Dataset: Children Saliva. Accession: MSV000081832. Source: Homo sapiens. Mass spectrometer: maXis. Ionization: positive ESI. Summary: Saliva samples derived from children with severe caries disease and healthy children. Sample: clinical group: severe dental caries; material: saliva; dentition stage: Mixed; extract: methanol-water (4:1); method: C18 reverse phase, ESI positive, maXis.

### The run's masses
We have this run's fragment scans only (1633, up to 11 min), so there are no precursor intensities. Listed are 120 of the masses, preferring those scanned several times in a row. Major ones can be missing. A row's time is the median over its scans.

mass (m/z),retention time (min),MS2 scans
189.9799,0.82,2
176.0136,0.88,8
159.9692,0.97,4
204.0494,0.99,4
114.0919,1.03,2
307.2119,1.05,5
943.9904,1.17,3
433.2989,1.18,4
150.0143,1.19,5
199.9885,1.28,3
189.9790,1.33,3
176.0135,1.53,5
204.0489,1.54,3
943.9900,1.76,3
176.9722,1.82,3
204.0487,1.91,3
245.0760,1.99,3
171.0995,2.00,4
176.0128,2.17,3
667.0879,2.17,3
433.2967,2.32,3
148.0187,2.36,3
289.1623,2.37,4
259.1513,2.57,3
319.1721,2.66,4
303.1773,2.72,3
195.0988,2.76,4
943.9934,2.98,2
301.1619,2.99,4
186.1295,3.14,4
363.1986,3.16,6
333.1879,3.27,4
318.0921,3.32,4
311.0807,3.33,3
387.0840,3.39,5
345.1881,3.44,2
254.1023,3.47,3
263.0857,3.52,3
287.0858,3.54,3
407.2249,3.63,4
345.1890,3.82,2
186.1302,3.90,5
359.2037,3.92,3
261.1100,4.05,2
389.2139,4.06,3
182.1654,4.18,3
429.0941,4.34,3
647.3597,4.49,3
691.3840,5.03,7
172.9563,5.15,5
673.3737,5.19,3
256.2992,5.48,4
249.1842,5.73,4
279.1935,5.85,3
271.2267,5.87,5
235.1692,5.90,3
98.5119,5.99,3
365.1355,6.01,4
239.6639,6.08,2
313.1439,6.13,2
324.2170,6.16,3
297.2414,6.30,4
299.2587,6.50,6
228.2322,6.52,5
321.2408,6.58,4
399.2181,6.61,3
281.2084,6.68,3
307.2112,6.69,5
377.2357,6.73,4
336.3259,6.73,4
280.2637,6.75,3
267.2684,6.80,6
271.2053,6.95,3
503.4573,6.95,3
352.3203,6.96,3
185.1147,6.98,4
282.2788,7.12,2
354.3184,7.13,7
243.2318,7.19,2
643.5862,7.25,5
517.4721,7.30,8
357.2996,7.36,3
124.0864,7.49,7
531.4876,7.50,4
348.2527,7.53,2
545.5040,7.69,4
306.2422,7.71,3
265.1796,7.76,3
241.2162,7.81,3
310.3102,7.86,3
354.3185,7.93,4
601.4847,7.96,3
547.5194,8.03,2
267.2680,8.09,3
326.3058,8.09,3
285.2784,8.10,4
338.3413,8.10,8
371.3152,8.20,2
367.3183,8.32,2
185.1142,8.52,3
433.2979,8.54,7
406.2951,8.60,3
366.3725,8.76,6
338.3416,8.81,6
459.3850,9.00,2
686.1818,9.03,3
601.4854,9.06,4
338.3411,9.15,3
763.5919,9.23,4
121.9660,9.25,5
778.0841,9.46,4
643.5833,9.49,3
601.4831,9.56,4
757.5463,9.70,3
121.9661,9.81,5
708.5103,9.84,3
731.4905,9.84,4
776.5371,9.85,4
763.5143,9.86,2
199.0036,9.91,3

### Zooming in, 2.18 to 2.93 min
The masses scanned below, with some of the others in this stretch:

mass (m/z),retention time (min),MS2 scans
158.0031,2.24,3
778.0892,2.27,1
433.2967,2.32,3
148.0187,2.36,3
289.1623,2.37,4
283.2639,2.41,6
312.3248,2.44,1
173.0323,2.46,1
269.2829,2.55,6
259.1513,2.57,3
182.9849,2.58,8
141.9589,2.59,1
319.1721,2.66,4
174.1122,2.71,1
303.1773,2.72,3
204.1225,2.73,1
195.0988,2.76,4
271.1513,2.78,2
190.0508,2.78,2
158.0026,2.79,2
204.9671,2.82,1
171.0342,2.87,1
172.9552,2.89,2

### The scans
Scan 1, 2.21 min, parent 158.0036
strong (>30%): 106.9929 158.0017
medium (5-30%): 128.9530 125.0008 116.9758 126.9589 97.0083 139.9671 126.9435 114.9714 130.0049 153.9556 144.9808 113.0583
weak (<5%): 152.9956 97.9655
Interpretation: Reads as inorganic or metal-containing ion. This scan alone may not settle the call. (p = 0.75)

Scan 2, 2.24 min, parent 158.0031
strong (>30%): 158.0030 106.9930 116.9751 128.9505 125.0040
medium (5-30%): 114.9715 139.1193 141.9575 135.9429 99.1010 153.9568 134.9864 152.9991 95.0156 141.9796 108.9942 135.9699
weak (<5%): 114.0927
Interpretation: Reads as inorganic or metal-containing ion. This scan alone may not settle the call. (p = 0.78)

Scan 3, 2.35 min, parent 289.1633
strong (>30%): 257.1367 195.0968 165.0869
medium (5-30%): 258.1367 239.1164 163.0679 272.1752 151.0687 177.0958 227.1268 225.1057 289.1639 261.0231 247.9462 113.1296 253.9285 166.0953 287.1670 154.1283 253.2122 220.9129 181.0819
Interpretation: Tentatively COCN(CO)c1nc(N)nc(N(COC)COC)n1 (C10H20N6O4, [M+H]+). This scan alone may not settle the call. (p = 0.67).
Possible structures for C10H20N6O4 [M+H]+ (probability):
  COCN(CO)c1nc(N)nc(N(COC)COC)n1: 0.67
  something else: 0.33
Peaks:
  289.1639 C10H21N6O4+ (precursor)
  257.1367 C9H17N6O3+
  165.0869 C5H13N2O4+

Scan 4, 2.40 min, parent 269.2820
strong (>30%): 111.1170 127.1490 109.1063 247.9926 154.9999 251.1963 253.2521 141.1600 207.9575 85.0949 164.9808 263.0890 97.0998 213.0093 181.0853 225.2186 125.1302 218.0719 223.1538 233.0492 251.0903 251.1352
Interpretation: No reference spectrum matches. No formula scored well.

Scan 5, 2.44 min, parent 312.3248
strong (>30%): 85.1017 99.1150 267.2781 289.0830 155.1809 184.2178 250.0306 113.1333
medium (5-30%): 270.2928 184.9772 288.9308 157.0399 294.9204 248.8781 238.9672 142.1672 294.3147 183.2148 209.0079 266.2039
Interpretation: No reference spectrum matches. No formula scored well. Mass differences fit H2O to 294.3147. Small ions: 113.1333 C8H17+, 85.1017 C6H13+.

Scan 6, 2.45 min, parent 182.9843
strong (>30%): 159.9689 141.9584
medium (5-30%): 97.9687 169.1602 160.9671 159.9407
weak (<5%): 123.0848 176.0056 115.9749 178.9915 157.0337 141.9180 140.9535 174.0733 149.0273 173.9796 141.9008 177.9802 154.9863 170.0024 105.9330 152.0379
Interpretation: Reads as inorganic or metal-containing ion. (p = 0.80)

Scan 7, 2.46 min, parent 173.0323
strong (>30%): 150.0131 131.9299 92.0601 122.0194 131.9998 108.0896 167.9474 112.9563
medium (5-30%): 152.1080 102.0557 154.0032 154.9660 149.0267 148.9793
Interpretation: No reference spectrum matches. No formula scored well. Small ions: 102.0557 C4H8NO2+.

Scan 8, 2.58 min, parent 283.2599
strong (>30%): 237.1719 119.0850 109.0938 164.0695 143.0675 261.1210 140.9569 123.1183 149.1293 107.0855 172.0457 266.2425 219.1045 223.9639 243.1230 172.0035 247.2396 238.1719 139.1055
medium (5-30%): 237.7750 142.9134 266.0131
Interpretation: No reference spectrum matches. No formula scored well. Mass differences fit 2 H2O to 247.2396.

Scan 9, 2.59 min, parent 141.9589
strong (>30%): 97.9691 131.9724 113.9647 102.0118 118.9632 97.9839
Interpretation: Reads as inorganic or metal-containing ion. (p = 0.80)

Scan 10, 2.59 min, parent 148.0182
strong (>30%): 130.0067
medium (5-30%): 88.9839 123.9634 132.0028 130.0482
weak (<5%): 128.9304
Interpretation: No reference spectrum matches. Ranked ion formulas (unconfirmed): C3H6N3O2S+ 0.23. Mass differences fit H2O to 130.0067.

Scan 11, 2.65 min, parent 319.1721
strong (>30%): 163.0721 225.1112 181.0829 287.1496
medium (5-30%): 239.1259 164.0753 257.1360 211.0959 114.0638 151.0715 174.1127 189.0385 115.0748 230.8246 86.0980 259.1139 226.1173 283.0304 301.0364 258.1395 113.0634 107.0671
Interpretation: C11H23N6O5+; most likely C11H22N6O5 as [M+H]+. No structure assigned. This scan alone may not settle the call. (p = 0.77).
Possible structures for C11H22N6O5 [M+H]+ (probability):
  COCN(CO)c1nc(NCO)nc(N(COC)COC)n1: 0.28
  COCNc1nc(N(CO)COC)nc(N(CO)COC)n1: 0.17
  something else: 0.55
Peaks:
  259.1139 C8H15N6O4+
  257.1360 C9H17N6O3+
  239.1259 C9H15N6O2+
  225.1112 C10H15N3O3+•
  211.0959 C9H13N3O3+•
  189.0385 C5H7N3O5+•
  181.0829 C5H13N2O5+
  174.1127 C8H16NO3+
  115.0748 C6H11O2+

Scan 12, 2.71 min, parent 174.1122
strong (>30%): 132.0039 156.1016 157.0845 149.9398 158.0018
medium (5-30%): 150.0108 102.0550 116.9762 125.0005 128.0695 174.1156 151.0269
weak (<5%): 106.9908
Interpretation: C8H16NO3+; most likely C8H15NO3 as [M+H]+. No structure assigned. Much of the strong signal is not assigned to this ion.

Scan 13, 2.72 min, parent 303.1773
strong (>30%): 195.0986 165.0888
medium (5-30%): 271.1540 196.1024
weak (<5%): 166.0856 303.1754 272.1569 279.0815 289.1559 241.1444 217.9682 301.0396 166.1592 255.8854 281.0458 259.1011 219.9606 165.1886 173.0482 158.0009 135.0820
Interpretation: Ion formula probably C11H23N6O4+. This scan alone may not settle the call.

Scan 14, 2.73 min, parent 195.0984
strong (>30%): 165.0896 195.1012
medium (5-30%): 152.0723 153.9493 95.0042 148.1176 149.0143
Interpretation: Ion formula probably C9H16NaO3+. This scan alone may not settle the call. (p = 0.83).
Peaks:
  195.1012 C9H16NaO3+ (precursor)
  165.0896 C8H14NaO2+

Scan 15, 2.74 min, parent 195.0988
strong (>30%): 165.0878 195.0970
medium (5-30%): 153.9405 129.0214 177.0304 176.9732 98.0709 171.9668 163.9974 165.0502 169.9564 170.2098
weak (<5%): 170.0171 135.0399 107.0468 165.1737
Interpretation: C9H16NaO3+; most likely C9H16O3 as [M+Na]+. No structure assigned. This scan alone may not settle the call. (p = 0.71).
Peaks:
  195.0970 C9H16NaO3+ (precursor)
  165.0878 C8H14NaO2+

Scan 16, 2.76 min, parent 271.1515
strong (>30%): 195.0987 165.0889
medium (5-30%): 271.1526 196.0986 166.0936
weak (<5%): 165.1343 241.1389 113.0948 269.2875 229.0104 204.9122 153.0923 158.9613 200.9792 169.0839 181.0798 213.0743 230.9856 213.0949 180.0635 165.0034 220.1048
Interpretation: Ion formula probably C10H19N6O3+. This ion alone may not settle the call. (p = 0.73).
Peaks:
  271.1526 C10H19N6O3+ (precursor)
  195.0987 C7H11N6O+
  165.0889 C6H9N6+

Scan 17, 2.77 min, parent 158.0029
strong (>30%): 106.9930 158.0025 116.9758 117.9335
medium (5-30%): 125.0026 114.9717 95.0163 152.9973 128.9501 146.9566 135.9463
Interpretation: Reads as inorganic or metal-containing ion. This scan alone may not settle the call. (p = 0.76)

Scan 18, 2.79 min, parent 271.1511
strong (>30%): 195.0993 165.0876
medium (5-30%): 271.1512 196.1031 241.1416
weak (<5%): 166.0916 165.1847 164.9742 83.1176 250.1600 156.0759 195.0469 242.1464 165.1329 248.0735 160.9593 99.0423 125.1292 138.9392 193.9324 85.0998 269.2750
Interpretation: Ion formula probably C10H19N6O3+. This ion alone may not settle the call. (p = 0.71).
Peaks:
  271.1512 C10H19N6O3+ (precursor)
  241.1416 C9H17N6O2+
  195.0993 C7H11N6O+
  165.0876 C6H9N6+

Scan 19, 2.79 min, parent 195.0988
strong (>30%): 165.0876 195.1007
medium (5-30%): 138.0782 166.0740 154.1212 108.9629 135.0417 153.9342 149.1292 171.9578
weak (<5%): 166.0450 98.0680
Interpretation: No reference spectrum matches. No formula scored well. Mass differences fit CH2O to 165.0876.

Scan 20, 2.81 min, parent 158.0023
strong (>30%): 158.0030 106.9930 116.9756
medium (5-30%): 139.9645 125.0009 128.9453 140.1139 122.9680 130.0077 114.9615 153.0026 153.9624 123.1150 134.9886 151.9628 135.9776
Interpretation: Reads as inorganic or metal-containing ion. This scan alone may not settle the call. (p = 0.69)

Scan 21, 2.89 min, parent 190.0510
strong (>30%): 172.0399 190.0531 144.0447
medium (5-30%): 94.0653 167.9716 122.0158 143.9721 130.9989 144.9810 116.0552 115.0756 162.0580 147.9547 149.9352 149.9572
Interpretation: C10H8NO3+; most likely C10H7NO3 as [M+H]+. No structure assigned.

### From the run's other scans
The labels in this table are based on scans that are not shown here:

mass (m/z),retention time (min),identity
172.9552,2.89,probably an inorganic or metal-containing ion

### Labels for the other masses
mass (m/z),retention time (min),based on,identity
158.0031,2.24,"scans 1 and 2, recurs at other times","probably an inorganic or metal-containing ion (perhaps background, or a peak's tail)"
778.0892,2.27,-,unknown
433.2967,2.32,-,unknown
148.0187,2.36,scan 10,unknown
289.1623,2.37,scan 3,"tentatively COCN(CO)c1nc(N)nc(N(COC)COC)n1, C10H20N6O4 [M+H]+, usually a lab contaminant"
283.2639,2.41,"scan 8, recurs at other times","unknown (perhaps background, or a peak's tail)"
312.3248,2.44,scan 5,unknown
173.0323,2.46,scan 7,unknown
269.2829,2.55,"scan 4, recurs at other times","unknown (perhaps background, or a peak's tail)"
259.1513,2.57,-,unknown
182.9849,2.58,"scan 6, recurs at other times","probably an inorganic or metal-containing ion (perhaps background, or a peak's tail)"
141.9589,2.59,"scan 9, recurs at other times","probably an inorganic or metal-containing ion (perhaps background, or a peak's tail)"
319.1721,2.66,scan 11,probably C11H22N6O5 [M+H]+
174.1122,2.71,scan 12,probably C8H15NO3 [M+H]+ (the spectrum may be mixed)
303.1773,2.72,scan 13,tentatively C11H23N6O4+
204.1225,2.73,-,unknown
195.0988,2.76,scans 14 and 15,probably C9H16O3 [M+Na]+
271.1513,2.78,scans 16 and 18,tentatively C10H19N6O3+
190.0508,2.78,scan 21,probably C10H7NO3 [M+H]+
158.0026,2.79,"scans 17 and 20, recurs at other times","probably an inorganic or metal-containing ion (perhaps background, or a peak's tail)"
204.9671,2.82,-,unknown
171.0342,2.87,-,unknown